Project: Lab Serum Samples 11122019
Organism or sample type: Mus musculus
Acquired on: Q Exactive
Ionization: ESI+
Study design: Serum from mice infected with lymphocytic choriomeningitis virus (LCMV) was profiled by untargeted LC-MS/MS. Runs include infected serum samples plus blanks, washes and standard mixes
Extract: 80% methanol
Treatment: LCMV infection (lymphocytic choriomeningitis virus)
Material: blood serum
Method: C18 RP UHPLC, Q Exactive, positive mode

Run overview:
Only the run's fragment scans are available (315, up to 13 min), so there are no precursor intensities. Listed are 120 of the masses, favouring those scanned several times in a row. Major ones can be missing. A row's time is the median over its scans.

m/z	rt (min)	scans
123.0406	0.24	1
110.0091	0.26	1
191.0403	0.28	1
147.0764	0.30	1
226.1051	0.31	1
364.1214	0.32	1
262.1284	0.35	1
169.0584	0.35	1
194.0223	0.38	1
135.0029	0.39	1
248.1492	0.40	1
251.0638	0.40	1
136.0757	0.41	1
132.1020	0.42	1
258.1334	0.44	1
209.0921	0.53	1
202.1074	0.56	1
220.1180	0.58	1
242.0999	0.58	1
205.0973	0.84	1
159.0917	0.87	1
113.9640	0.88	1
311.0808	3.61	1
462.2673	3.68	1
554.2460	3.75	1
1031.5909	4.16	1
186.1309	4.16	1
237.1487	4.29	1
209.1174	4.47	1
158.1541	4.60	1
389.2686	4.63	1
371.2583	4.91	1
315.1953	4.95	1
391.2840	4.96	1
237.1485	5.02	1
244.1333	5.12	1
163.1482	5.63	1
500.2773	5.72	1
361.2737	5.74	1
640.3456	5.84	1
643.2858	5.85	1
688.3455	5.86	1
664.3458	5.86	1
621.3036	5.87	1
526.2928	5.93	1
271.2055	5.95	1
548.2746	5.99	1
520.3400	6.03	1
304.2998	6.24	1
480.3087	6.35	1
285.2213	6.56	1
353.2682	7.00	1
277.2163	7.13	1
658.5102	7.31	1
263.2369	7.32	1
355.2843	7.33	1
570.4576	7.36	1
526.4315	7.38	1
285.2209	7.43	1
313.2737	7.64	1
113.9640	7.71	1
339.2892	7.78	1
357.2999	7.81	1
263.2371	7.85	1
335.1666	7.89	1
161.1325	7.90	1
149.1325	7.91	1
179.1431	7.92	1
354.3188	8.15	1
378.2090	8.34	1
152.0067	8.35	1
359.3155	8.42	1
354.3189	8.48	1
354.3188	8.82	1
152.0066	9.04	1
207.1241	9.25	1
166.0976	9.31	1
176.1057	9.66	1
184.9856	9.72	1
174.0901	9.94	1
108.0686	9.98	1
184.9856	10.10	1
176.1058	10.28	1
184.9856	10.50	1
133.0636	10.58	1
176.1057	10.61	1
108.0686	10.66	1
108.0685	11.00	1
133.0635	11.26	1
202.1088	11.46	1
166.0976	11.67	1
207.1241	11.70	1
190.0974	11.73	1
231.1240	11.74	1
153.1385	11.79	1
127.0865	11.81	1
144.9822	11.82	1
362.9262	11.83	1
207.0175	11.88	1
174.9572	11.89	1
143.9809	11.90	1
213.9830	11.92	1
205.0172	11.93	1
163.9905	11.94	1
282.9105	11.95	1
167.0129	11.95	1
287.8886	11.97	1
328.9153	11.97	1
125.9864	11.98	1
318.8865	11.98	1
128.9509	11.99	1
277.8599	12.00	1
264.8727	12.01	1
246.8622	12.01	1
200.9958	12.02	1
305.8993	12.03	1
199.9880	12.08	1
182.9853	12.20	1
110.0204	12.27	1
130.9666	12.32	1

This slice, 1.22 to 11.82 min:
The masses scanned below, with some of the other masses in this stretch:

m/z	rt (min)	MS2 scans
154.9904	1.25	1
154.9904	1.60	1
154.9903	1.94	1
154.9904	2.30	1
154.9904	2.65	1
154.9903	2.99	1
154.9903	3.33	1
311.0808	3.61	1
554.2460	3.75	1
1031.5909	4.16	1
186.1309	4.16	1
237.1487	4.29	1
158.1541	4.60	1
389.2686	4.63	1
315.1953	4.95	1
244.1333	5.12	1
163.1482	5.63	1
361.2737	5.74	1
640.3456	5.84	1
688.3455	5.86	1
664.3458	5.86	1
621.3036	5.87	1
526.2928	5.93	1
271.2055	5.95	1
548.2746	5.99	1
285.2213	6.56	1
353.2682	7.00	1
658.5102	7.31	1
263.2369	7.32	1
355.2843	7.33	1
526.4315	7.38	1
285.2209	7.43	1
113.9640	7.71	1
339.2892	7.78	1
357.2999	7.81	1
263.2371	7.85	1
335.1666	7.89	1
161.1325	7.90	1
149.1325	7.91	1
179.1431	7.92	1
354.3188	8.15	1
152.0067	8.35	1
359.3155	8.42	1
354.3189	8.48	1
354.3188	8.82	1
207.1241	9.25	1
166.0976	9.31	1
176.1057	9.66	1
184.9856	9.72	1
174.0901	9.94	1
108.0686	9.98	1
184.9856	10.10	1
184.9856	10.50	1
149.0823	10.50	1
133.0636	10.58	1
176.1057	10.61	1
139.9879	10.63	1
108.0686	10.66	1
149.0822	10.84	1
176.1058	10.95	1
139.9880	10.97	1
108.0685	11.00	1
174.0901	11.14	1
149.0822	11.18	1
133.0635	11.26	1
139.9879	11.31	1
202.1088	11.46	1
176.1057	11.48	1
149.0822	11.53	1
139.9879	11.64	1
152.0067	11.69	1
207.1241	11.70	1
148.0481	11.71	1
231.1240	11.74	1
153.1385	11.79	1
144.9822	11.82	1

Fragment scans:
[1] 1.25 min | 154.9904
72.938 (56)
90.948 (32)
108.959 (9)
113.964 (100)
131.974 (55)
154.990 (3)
Likely inorganic or metal-containing ion.

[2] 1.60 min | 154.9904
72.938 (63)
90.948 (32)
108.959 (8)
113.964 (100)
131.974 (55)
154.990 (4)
Likely inorganic or metal-containing ion.

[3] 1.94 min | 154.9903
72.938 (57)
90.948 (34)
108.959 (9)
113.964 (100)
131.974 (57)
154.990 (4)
Likely inorganic or metal-containing ion.

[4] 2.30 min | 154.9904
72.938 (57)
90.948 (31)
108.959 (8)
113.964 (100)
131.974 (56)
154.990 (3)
Likely inorganic or metal-containing ion.

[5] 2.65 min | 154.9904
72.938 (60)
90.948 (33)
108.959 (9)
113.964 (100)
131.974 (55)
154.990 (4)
Likely inorganic or metal-containing ion.

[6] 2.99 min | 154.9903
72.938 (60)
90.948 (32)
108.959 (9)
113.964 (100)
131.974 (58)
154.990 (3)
Likely inorganic or metal-containing ion.

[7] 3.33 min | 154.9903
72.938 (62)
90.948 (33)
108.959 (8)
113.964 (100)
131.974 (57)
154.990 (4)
Likely inorganic or metal-containing ion.

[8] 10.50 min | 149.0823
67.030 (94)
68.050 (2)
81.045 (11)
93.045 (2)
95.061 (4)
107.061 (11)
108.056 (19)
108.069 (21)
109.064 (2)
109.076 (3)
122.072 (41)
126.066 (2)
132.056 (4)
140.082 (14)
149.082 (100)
Likely formula C7H8N4 ([M+H]+, ion C7H9N4+).
Possible structures for C7H8N4 [M+H]+ (probability):
- 5,7-dimethyl-[1,2,4]triazolo[1,5-a]pyrimidine, Cc1cc(C)n2ncnc2n1: 0.12
- (2,6-dimethylpyrimidin-4-yl)cyanamide, Cc1cc(NC#N)nc(C)n1: 0.03
- none of these: 0.85
Fragment ions:
- 67.030 = C3H3N2+ (C4H6N2 lost)
- 81.045 = C4H5N2+ (C3H4N2 lost)
- 95.061 = C5H7N2+ (C2H2N2 lost)
- 107.061 = C6H7N2+ (CH2N2 lost)
- 108.056 = C5H6N3+ (C2H3N lost)
- 108.069 = C6H8N2+•
- 122.072 = C6H8N3+ (HCN lost)
- 132.056 = C7H6N3+ (NH3 lost)
- 149.082 = C7H9N4+ (precursor)

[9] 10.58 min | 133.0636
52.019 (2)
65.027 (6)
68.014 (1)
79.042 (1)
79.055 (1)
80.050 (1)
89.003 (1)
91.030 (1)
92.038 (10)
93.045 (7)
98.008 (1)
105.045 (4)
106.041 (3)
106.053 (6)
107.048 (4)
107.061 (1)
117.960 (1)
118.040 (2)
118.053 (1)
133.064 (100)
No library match. Formula: undetermined. Losses from the precursor: HCN to 106.053. Low-mass fragments fit 118.040 C6H4N3+, 105.045 C6H5N2+, 93.045 C5H5N2+, 80.050 C5H6N+, 79.055 C6H7+.

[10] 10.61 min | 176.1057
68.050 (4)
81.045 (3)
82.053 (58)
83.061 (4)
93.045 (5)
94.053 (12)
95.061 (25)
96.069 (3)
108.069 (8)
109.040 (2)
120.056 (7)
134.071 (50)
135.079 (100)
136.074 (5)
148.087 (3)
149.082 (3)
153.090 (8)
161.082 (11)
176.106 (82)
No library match. Formula: undetermined. Low-mass fragments fit 134.071 C7H8N3+, 120.056 C6H6N3+.

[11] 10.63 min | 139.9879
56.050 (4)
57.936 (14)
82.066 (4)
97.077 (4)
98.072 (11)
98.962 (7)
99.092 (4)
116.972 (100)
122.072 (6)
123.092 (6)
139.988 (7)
Reads as nickel adduct ion (NiC4H6N2+).

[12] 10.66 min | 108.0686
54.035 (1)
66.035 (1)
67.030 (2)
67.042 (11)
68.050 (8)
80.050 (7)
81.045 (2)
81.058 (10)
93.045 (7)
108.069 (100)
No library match. Formula: undetermined. Losses from the precursor: HCN to 81.058. Low-mass fragments fit 93.045 C5H5N2+, 81.045 C4H5N2+, 80.050 C5H6N+.

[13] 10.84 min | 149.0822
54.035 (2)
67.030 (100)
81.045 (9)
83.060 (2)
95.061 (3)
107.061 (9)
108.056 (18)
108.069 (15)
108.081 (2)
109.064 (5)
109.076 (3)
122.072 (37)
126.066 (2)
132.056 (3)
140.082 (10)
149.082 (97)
Likely formula C7H8N4 ([M+H]+, ion C7H9N4+).
Possible structures for C7H8N4 [M+H]+ (probability):
- 5,7-dimethyl-[1,2,4]triazolo[1,5-a]pyrimidine, Cc1cc(C)n2ncnc2n1: 0.12
- (2,6-dimethylpyrimidin-4-yl)cyanamide, Cc1cc(NC#N)nc(C)n1: 0.03
- none of these: 0.85
Fragment ions:
- 67.030 = C3H3N2+ (C4H6N2 lost)
- 81.045 = C4H5N2+ (C3H4N2 lost)
- 107.061 = C6H7N2+ (CH2N2 lost)
- 108.056 = C5H6N3+ (C2H3N lost)
- 108.069 = C6H8N2+•
- 122.072 = C6H8N3+ (HCN lost)
- 149.082 = C7H9N4+ (precursor)

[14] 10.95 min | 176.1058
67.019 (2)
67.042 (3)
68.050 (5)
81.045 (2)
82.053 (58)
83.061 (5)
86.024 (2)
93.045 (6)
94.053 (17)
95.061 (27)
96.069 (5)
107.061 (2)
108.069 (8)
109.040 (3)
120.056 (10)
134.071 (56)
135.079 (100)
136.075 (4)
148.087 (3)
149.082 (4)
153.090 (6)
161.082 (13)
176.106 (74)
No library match. Formula: undetermined. Low-mass fragments fit 161.082 C8H9N4+, 134.071 C7H8N3+, 120.056 C6H6N3+.

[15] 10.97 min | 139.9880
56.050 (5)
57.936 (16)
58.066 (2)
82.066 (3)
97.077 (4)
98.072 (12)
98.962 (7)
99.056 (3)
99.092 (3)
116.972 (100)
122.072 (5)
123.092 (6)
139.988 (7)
Reads as nickel adduct ion (NiC4H6N2+).

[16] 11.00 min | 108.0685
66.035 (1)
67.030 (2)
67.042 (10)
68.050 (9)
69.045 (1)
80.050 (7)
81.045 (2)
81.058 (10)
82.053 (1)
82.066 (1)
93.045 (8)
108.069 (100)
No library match. Formula: undetermined. Losses from the precursor: HCN to 81.058. Low-mass fragments fit 93.045 C5H5N2+, 81.045 C4H5N2+, 80.050 C5H6N+, 69.045 C3H5N2+.

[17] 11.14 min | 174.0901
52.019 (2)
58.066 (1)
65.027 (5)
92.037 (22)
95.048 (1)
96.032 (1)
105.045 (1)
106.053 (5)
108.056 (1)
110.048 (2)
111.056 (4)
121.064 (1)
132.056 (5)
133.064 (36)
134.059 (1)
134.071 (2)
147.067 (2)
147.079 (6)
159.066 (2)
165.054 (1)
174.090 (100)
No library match. Formula: undetermined. Losses from the precursor: HCN to 147.079. Low-mass fragments fit 147.067 C7H7N4+, 132.056 C7H6N3+.

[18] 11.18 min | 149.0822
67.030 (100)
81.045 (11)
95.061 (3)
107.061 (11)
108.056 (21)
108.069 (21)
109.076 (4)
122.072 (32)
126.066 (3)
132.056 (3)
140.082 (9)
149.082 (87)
Likely formula C7H8N4 ([M+H]+, ion C7H9N4+).
Possible structures for C7H8N4 [M+H]+ (probability):
- (4,6-Dimethylpyrimidin-2-yl)cyanamide, Cc1cc(C)nc(NC#N)n1: 0.17
- (2,6-dimethylpyrimidin-4-yl)cyanamide, Cc1cc(NC#N)nc(C)n1: 0.10
- 5,7-dimethyl-[1,2,4]triazolo[1,5-a]pyrimidine, Cc1cc(C)n2ncnc2n1: 0.06
- none of these: 0.67
Fragment ions:
- 67.030 = C3H3N2+ (C4H6N2 lost)
- 81.045 = C4H5N2+ (C3H4N2 lost)
- 107.061 = C6H7N2+ (CH2N2 lost)
- 108.056 = C5H6N3+ (C2H3N lost)
- 108.069 = C6H8N2+•
- 122.072 = C6H8N3+ (HCN lost)
- 149.082 = C7H9N4+ (precursor)

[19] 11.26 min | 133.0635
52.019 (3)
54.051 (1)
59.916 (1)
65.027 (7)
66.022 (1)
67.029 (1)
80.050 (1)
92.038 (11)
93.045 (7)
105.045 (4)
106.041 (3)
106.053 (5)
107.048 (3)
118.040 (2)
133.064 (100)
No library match. Formula: undetermined. Losses from the precursor: HCN to 106.053. Low-mass fragments fit 118.040 C6H4N3+, 106.041 C5H4N3+, 105.045 C6H5N2+, 93.045 C5H5N2+, 80.050 C5H6N+, 67.029 C3H3N2+.

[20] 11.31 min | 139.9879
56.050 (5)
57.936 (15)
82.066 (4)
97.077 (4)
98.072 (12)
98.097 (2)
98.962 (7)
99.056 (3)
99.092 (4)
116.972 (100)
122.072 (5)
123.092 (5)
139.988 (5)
Reads as nickel adduct ion (NiC4H6N2+).

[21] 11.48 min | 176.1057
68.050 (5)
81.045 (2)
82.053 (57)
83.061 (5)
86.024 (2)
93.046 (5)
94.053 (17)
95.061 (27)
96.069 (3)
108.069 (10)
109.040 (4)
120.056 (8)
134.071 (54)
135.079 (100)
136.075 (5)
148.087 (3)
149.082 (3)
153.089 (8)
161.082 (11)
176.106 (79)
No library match. Formula: undetermined. Low-mass fragments fit 134.071 C7H8N3+, 120.056 C6H6N3+.

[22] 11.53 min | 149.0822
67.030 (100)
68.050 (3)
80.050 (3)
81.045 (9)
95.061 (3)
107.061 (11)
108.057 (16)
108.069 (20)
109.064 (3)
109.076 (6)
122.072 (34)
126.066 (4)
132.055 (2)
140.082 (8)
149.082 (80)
Likely formula C7H8N4 ([M+H]+, ion C7H9N4+).
Possible structures for C7H8N4 [M+H]+ (probability):
- (4,6-Dimethylpyrimidin-2-yl)cyanamide, Cc1cc(C)nc(NC#N)n1: 0.17
- (2,6-dimethylpyrimidin-4-yl)cyanamide, Cc1cc(NC#N)nc(C)n1: 0.10
- 5,7-dimethyl-[1,2,4]triazolo[1,5-a]pyrimidine, Cc1cc(C)n2ncnc2n1: 0.06
- none of these: 0.67
Fragment ions:
- 67.030 = C3H3N2+ (C4H6N2 lost)
- 81.045 = C4H5N2+ (C3H4N2 lost)
- 107.061 = C6H7N2+ (CH2N2 lost)
- 108.057 = C5H6N3+ (C2H3N lost)
- 108.069 = C6H8N2+•
- 109.076 = C6H9N2+ (CN2 lost)
- 122.072 = C6H8N3+ (HCN lost)
- 149.082 = C7H9N4+ (precursor)

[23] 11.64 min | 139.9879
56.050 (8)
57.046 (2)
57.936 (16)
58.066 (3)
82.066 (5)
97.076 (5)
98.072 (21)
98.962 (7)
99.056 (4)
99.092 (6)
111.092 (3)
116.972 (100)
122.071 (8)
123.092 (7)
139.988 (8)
Reads as nickel adduct ion (NiC4H6N2+).

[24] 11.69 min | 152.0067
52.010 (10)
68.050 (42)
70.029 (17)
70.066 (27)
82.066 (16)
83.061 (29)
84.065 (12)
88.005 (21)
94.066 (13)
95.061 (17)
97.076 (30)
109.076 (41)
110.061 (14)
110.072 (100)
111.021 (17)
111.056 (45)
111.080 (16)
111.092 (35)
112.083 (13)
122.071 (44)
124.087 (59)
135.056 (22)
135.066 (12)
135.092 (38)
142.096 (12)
Best ion formula, uncertain: C3H3N3NaO3+. Possibly formed in the source.

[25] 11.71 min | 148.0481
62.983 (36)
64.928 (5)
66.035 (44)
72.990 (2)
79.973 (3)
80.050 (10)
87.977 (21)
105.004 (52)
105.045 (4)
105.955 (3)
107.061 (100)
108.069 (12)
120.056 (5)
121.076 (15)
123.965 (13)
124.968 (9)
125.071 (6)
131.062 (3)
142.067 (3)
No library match. Formula: undetermined. Low-mass fragments fit 80.050 C5H6N+.

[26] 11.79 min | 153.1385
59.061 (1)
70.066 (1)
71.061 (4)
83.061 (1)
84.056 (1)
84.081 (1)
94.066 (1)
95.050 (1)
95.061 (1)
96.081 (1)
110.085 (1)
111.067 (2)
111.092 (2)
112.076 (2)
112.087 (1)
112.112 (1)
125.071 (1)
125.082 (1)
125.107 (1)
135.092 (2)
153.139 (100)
Best ion formula, uncertain: C9H17N2+.
Fragment ions:
- 59.061 = C2H7N2+ (C7H10 lost)
- 70.066 = C4H8N+ (C5H9N lost)
- 71.061 = C3H7N2+ (C6H10 lost)
- 83.061 = C4H7N2+ (C5H10 lost)
- 84.081 = C5H10N+ (C4H7N lost)
- 94.066 = C6H8N+ (C3H9N lost)
- 95.061 = C5H7N2+ (C4H10 lost)
- 96.081 = C6H10N+ (C3H7N lost)
- 111.092 = C6H11N2+ (C3H6 lost)
- 112.112 = C7H14N+ (C2H3N lost)
- 125.107 = C7H13N2+ (C2H4 lost)
- 153.139 = C9H17N2+ (precursor)

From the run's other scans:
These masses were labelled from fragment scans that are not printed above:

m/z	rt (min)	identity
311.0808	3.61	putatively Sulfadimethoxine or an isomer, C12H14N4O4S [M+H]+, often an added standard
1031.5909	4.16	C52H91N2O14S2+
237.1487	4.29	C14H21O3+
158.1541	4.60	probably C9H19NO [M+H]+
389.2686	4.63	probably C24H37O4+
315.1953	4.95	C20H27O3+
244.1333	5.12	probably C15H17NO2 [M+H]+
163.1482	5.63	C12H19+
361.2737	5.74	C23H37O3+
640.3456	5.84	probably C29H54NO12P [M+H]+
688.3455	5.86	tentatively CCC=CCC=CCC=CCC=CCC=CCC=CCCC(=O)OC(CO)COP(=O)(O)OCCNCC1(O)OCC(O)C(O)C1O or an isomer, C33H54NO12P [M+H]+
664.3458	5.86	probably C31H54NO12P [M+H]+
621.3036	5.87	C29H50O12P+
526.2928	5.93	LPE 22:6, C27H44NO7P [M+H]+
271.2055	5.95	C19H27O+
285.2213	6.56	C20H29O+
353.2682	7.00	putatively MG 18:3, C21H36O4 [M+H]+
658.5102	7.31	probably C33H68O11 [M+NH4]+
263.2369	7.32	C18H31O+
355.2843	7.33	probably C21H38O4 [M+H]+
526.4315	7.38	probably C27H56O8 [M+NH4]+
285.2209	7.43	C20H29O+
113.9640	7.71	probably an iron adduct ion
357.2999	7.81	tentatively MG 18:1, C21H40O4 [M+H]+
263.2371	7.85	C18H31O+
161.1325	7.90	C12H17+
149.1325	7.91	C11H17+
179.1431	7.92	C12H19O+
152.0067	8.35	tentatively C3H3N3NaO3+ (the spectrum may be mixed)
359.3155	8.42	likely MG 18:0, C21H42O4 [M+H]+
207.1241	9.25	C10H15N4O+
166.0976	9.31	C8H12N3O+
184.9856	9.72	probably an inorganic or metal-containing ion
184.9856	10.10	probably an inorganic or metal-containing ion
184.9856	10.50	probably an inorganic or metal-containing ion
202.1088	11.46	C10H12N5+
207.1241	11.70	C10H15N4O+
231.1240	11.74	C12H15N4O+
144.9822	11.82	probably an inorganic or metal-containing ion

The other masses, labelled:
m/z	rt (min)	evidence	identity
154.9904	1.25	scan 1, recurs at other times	probably an inorganic or metal-containing ion (perhaps background, or a peak's tail)
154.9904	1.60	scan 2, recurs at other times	probably an inorganic or metal-containing ion (perhaps background, or a peak's tail)
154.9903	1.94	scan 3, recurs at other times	probably an inorganic or metal-containing ion (perhaps background, or a peak's tail)
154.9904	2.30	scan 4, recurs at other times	probably an inorganic or metal-containing ion (perhaps background, or a peak's tail)
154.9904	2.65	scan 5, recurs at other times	probably an inorganic or metal-containing ion (perhaps background, or a peak's tail)
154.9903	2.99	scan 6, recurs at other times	probably an inorganic or metal-containing ion (perhaps background, or a peak's tail)
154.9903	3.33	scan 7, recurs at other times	probably an inorganic or metal-containing ion (perhaps background, or a peak's tail)
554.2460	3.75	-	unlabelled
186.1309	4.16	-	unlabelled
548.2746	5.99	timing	probably [M+Na]+ of the molecule that gives 526.2928 (LPE 22:6)
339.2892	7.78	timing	probably [M+H-H2O]+ of the molecule that gives 357.2999 (tentatively MG 18:1)
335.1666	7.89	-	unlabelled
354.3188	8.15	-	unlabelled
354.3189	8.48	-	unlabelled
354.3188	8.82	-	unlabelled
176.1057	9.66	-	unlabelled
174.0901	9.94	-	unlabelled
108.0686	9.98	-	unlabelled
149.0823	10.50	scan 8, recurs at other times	probably C7H8N4 [M+H]+ (perhaps background, or a peak's tail)
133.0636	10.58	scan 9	unlabelled
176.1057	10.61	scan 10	unlabelled
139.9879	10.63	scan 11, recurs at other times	probably a nickel adduct ion (perhaps background, or a peak's tail)
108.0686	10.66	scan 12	unlabelled
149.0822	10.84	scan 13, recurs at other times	probably C7H8N4 [M+H]+ (perhaps background, or a peak's tail)
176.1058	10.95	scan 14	unlabelled
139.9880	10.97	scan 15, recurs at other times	probably a nickel adduct ion (perhaps background, or a peak's tail)
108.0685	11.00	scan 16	unlabelled
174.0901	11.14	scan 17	unlabelled
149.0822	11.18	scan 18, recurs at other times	probably C7H8N4 [M+H]+ (perhaps background, or a peak's tail)
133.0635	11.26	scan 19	unlabelled
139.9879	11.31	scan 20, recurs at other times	probably a nickel adduct ion (perhaps background, or a peak's tail)
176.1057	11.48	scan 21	unlabelled
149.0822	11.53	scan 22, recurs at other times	probably C7H8N4 [M+H]+ (perhaps background, or a peak's tail)
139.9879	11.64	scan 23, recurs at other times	probably a nickel adduct ion (perhaps background, or a peak's tail)
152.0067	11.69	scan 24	tentatively C3H3N3NaO3+
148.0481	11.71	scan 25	unlabelled
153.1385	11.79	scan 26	tentatively C9H17N2+

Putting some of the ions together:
- At 5.93 min, 2 masses probably come from one molecule, LPE 22:6 (C27H44NO7P): 526.2928 [M+H]+ and 548.2746 [M+Na]+.
- At 7.81 min, 2 masses probably come from one molecule, tentatively MG 18:1 (C21H40O4): 357.2999 [M+H]+ and 339.2892 [M+H-H2O]+.